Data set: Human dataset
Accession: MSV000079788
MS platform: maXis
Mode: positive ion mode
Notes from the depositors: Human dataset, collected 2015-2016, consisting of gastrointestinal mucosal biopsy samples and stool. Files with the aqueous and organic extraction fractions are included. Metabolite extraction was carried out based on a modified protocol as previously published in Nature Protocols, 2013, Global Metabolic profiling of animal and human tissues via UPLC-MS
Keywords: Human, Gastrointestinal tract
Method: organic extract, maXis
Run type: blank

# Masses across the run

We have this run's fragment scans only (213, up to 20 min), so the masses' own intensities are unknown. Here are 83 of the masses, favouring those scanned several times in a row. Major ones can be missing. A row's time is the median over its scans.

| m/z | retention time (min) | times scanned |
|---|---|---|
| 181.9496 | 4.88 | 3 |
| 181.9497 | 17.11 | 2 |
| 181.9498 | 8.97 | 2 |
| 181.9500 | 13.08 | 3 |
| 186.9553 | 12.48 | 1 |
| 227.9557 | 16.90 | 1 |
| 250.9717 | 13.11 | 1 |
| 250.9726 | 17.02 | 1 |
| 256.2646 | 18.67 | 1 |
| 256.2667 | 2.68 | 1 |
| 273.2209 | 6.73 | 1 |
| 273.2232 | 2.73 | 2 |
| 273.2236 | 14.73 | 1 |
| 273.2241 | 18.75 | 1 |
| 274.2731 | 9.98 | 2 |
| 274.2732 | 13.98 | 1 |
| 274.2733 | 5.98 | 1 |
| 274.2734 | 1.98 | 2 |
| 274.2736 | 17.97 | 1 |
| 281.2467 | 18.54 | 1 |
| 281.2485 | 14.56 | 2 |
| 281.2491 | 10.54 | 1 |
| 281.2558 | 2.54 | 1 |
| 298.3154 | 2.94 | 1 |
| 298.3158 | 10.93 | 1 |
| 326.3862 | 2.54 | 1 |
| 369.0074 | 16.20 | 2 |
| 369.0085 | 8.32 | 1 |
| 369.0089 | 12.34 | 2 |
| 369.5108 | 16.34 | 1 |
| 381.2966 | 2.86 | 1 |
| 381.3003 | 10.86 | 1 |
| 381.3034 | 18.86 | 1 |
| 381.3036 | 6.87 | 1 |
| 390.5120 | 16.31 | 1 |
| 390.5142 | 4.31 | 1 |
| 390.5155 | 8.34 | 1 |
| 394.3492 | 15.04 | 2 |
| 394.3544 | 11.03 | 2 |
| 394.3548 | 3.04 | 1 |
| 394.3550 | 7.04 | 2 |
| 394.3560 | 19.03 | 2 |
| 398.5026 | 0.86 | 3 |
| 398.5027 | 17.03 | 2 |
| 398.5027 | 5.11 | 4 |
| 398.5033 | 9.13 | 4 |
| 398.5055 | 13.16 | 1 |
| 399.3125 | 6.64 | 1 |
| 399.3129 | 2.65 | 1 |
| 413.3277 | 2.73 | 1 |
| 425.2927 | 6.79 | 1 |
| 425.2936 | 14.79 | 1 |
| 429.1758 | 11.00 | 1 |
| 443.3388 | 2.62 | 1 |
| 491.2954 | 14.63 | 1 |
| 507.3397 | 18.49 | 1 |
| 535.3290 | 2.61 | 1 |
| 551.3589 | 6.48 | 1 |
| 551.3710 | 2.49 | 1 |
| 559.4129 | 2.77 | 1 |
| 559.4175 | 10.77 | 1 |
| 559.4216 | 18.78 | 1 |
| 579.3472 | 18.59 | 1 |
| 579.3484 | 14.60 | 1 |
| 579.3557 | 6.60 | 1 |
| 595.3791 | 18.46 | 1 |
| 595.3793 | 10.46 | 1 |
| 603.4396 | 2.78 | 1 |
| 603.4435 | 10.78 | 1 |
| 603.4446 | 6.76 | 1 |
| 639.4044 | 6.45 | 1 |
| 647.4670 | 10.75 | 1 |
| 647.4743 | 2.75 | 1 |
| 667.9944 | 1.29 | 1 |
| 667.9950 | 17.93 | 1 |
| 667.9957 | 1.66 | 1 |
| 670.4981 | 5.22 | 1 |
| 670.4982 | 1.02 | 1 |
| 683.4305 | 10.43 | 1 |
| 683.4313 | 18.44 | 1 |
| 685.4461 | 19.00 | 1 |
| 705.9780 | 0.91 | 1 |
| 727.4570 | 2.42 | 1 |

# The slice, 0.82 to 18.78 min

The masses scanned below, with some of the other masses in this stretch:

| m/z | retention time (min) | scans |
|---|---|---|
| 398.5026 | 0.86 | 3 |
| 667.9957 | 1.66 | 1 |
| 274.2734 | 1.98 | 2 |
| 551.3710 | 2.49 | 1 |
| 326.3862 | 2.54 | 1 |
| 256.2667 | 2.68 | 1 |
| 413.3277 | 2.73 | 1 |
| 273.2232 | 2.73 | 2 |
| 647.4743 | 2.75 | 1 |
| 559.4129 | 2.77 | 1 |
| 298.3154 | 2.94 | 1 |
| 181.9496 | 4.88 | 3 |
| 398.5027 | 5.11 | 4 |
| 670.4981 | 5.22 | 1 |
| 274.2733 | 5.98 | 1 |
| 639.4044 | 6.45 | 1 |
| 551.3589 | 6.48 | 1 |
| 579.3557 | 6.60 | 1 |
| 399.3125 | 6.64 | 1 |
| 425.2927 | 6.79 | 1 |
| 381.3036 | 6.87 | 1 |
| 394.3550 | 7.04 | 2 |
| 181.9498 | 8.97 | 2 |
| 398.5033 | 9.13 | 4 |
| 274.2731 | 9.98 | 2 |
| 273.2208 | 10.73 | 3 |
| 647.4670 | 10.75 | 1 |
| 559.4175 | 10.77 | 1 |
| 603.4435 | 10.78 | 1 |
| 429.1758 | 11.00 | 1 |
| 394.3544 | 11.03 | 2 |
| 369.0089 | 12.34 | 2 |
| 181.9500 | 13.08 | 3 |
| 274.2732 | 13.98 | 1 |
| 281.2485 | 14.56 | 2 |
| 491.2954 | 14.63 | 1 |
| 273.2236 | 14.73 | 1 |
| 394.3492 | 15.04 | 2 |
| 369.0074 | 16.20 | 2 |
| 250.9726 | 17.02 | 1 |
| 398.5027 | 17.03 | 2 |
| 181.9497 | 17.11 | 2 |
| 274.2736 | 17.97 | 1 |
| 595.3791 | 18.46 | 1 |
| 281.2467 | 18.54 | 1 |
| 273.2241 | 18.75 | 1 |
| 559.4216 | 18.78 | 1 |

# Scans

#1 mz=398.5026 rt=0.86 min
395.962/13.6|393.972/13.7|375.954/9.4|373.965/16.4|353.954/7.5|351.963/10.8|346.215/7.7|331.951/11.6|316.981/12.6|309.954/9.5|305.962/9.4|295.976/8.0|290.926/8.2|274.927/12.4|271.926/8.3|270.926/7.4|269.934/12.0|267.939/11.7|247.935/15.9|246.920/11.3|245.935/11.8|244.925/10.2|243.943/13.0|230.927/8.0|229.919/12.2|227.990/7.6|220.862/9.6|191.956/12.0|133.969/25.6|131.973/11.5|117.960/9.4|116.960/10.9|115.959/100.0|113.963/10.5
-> Likely inorganic or metal-containing ion. (p = 0.80)

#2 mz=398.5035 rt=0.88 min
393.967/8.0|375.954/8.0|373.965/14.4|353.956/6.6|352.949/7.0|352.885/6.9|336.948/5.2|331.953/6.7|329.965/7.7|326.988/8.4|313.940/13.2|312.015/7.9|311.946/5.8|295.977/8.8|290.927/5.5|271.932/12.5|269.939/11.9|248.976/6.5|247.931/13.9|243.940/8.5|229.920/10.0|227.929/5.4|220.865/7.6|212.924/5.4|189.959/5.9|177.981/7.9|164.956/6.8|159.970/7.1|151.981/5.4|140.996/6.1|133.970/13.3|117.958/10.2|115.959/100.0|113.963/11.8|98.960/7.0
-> Likely inorganic or metal-containing ion. This scan alone may not settle the call. (p = 0.78)

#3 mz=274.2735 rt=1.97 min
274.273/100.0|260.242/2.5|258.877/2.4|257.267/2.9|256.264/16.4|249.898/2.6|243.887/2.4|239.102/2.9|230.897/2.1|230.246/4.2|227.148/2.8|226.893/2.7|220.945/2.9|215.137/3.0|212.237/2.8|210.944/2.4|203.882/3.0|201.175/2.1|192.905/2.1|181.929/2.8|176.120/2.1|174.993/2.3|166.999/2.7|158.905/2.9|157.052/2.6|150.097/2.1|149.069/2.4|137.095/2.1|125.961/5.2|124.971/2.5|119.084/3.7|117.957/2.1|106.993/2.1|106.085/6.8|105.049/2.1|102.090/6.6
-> Ion formula C16H36NO2+; adduct and structure open.

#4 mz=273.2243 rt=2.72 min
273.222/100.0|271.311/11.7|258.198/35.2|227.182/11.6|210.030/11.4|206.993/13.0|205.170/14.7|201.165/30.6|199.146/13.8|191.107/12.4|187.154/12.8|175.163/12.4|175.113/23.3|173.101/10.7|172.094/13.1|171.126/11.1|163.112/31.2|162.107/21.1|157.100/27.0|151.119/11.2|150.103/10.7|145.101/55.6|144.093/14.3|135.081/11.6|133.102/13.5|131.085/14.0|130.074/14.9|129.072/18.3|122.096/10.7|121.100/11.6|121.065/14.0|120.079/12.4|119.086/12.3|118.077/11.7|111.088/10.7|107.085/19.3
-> Mass differences fit C2H6O to 227.182.

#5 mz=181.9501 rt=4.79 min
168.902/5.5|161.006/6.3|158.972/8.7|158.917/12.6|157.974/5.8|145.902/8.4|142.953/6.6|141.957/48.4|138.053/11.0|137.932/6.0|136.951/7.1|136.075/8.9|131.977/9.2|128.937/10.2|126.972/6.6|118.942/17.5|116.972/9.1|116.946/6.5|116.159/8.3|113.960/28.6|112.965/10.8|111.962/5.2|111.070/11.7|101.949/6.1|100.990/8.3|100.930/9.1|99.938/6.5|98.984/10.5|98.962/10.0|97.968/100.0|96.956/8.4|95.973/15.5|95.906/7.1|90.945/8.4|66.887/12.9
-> Likely inorganic or metal-containing ion. This scan alone may not settle the call. (p = 0.78)

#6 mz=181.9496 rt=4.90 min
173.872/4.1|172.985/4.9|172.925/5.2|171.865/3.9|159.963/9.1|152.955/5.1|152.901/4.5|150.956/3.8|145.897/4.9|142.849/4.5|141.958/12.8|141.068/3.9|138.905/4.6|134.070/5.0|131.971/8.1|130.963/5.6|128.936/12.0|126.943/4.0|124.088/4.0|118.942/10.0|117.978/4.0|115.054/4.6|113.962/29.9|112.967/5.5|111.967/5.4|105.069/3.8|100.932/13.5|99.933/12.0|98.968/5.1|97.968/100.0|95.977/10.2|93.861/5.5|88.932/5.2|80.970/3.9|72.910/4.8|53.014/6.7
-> Likely inorganic or metal-containing ion. (p = 0.80)

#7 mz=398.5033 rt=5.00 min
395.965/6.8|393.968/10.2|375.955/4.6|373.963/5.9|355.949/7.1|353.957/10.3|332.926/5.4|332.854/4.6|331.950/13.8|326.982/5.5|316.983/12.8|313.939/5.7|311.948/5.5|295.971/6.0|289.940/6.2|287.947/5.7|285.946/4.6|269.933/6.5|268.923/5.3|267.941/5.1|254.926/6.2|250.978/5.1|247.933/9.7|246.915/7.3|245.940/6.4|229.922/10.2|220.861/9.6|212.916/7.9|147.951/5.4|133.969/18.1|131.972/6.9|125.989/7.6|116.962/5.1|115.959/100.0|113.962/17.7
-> Likely inorganic or metal-containing ion. (p = 0.80)

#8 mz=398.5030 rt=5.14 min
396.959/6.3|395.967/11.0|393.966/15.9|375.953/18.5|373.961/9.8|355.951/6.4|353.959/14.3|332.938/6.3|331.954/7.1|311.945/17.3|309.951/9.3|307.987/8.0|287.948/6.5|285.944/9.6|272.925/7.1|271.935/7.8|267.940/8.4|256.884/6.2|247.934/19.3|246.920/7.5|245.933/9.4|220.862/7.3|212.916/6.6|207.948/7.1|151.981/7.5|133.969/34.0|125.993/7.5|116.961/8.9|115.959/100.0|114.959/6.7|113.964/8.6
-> Likely inorganic or metal-containing ion. This scan alone may not settle the call. (p = 0.78)

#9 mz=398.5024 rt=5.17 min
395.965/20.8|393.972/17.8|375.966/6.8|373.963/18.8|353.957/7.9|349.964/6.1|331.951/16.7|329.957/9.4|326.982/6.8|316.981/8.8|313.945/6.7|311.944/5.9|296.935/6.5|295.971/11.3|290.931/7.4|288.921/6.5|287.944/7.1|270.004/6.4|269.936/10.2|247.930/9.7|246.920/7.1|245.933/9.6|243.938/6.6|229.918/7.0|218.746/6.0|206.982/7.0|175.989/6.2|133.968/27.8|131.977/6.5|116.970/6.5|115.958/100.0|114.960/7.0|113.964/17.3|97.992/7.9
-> Likely inorganic or metal-containing ion. (p = 0.80)

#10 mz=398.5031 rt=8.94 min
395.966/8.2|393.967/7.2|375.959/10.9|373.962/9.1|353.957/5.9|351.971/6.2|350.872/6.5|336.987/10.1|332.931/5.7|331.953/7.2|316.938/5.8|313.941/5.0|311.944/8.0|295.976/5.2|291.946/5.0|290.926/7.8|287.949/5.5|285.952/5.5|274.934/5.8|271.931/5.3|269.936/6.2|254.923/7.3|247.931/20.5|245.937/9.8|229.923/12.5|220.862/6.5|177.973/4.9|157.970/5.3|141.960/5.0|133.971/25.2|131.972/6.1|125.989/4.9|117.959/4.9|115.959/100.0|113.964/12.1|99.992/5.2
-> Likely inorganic or metal-containing ion. (p = 0.80)

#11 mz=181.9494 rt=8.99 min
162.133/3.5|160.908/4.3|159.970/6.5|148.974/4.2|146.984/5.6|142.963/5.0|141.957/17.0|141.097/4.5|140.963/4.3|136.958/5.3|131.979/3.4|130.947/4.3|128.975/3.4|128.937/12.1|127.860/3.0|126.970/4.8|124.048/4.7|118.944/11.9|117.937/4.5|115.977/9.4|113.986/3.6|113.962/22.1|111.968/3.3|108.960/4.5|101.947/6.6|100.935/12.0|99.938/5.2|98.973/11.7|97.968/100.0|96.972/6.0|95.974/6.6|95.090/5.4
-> Likely inorganic or metal-containing ion. (p = 0.80)

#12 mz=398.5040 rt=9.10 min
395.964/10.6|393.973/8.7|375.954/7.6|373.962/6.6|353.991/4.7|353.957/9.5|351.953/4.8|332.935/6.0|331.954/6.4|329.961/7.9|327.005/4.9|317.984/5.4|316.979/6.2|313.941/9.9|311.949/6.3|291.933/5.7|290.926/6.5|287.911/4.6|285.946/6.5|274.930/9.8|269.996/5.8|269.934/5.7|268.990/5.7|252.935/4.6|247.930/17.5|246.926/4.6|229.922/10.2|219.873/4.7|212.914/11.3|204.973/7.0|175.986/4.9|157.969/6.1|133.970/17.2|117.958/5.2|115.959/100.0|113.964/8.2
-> Likely inorganic or metal-containing ion. (p = 0.80)

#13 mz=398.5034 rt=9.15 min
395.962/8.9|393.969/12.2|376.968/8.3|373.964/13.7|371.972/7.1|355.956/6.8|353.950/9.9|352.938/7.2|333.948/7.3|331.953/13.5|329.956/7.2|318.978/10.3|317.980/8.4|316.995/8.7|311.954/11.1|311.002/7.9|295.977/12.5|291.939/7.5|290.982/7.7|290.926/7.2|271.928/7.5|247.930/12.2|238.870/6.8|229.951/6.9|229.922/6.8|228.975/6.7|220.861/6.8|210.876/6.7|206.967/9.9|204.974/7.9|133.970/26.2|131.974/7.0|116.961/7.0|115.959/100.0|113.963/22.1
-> Likely inorganic or metal-containing ion. This scan alone may not settle the call. (p = 0.78)

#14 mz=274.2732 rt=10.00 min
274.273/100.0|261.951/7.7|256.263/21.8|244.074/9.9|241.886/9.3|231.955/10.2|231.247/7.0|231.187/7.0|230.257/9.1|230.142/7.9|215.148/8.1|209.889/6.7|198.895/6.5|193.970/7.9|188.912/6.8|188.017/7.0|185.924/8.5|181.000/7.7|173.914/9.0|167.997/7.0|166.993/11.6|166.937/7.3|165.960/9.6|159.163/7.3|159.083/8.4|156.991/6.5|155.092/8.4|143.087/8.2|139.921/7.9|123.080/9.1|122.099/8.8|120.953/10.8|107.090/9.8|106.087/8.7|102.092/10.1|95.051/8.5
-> Ion formula C16H36NO2+; adduct and structure open.

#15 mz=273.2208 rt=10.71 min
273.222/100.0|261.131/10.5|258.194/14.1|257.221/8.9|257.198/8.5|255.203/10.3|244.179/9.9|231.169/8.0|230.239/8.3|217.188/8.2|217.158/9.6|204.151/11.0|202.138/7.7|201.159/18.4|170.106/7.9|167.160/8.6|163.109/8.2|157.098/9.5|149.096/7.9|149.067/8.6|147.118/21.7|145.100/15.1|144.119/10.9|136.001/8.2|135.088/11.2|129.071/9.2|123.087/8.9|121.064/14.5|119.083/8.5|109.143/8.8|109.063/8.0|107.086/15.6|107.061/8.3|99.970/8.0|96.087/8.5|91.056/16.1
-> Tentative composition C19H29O+.

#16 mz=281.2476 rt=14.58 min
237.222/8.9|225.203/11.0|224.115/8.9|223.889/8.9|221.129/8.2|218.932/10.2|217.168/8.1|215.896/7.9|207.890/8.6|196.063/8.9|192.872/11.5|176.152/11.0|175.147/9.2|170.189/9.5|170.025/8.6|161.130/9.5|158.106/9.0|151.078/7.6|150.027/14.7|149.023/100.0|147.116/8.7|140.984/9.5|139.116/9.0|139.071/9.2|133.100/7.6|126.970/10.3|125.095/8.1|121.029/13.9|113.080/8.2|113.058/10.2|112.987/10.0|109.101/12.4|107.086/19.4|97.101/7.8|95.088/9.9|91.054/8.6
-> Tentative composition C18H33O2+. Much of the strong signal is not assigned to this ion.

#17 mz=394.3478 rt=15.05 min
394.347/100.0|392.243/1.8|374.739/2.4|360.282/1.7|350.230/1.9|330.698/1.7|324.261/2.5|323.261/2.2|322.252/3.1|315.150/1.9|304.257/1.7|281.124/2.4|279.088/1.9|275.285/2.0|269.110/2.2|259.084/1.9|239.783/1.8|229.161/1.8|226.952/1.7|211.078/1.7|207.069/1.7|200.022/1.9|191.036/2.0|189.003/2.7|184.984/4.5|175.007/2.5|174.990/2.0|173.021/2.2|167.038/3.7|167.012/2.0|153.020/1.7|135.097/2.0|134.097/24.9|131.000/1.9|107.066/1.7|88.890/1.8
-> [M+H]+ of C28H43N; best candidate, uncertain: DODPA, CC(C)(C)CC(C)(C)c1ccc(Nc2ccc(C(C)(C)CC(C)(C)C)cc2)cc1. This scan alone may not settle the call. (p = 0.58).
Ranked candidates for C28H43N [M+H]+:
  DODPA, CC(C)(C)CC(C)(C)c1ccc(Nc2ccc(C(C)(C)CC(C)(C)C)cc2)cc1, p=0.58
  CCC(C)CC(C)(C)c1ccc(Nc2ccc(C(C)(C)CC(C)(C)C)cc2)cc1, p=0.05
  other, p=0.37
Peaks:
  394.347 C28H44N+ (precursor)
  322.252 C23H32N+ (C5H12 lost)
  134.097 C9H12N+

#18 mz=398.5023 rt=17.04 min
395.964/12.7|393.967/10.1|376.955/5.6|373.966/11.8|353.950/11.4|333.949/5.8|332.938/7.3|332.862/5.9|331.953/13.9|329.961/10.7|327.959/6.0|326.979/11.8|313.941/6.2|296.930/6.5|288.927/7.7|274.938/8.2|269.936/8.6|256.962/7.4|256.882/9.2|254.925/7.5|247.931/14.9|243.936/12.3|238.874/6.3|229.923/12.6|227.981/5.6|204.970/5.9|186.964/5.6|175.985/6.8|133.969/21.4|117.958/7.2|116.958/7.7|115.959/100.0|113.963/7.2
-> Likely inorganic or metal-containing ion. (p = 0.80)

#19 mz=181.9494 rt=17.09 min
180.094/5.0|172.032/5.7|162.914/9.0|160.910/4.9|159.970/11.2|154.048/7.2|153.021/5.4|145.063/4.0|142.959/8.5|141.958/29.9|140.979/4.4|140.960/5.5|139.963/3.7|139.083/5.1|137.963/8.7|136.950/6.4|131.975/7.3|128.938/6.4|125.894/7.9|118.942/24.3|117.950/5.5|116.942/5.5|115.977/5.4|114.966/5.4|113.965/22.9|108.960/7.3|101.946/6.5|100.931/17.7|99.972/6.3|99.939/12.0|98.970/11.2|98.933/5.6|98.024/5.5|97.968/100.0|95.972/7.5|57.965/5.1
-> Likely inorganic or metal-containing ion. (p = 0.80)

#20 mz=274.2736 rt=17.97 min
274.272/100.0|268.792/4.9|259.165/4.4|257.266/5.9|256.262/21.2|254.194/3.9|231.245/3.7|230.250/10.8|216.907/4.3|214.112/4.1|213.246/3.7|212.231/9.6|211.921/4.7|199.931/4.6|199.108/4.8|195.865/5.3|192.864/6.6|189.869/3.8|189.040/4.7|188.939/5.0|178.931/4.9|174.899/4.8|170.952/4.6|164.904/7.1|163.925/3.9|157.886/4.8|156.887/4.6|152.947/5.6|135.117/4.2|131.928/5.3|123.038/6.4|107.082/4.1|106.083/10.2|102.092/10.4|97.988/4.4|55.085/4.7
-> Tentative composition C16H36NO2+.

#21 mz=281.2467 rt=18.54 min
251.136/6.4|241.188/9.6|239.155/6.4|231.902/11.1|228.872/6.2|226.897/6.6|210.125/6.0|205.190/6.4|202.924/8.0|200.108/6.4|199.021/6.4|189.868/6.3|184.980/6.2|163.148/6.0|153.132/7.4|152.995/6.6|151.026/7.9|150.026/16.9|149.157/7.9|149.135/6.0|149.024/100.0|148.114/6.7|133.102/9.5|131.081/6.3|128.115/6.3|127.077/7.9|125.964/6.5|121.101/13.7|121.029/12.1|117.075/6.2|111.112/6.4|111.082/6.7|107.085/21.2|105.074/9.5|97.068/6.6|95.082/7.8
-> Tentative composition C18H33O2+. Much of the strong signal is not assigned to this ion.

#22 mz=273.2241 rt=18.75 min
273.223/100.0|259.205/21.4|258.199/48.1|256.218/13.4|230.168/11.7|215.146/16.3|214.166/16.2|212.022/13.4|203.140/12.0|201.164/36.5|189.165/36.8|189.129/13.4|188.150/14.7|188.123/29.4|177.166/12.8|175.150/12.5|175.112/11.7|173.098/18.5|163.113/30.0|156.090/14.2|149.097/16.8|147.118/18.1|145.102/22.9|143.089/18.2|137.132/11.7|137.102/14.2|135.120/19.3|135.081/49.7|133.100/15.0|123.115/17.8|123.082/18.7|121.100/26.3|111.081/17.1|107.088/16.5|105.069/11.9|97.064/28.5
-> Fragments with one fitting formula: 149.097 C10H13O+, 145.102 C11H13+.

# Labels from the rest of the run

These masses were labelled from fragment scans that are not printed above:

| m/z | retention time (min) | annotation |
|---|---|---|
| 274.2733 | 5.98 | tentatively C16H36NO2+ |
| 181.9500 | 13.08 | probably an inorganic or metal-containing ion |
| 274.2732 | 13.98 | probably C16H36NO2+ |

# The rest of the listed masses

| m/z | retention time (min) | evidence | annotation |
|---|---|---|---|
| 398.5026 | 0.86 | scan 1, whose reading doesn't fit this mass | unknown |
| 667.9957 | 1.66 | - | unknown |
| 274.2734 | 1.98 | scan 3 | probably C16H36NO2+ |
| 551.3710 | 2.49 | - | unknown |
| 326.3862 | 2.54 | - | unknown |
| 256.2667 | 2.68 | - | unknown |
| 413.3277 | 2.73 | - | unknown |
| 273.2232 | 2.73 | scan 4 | unknown |
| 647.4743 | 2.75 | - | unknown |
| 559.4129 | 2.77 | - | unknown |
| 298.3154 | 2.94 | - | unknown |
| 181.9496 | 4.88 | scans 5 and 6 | probably an inorganic or metal-containing ion |
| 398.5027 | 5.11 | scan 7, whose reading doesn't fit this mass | unknown |
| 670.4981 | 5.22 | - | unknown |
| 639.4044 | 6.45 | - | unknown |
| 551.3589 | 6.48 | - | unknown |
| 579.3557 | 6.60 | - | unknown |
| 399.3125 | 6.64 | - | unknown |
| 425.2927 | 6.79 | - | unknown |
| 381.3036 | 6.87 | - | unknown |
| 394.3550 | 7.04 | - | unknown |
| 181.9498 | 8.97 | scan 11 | probably an inorganic or metal-containing ion |
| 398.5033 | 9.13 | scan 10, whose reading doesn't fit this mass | unknown |
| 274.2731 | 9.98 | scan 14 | probably C16H36NO2+ |
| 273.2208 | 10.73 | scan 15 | tentatively C19H29O+ |
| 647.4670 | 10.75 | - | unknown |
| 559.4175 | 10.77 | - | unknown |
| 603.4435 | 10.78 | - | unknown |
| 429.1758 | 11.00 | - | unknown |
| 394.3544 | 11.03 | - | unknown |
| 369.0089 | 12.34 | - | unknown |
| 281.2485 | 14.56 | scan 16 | tentatively C18H33O2+ (the spectrum may be mixed) |
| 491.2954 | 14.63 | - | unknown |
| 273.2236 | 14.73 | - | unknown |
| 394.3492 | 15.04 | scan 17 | tentatively DODPA, C28H43N [M+H]+, usually a lab contaminant |
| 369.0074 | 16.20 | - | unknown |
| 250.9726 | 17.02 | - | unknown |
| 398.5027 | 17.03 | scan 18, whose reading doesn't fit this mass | unknown |
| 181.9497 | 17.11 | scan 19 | probably an inorganic or metal-containing ion |
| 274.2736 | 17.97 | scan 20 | tentatively C16H36NO2+ |
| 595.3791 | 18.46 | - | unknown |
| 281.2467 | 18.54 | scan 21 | tentatively C18H33O2+ (the spectrum may be mixed) |
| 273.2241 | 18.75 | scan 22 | unknown |
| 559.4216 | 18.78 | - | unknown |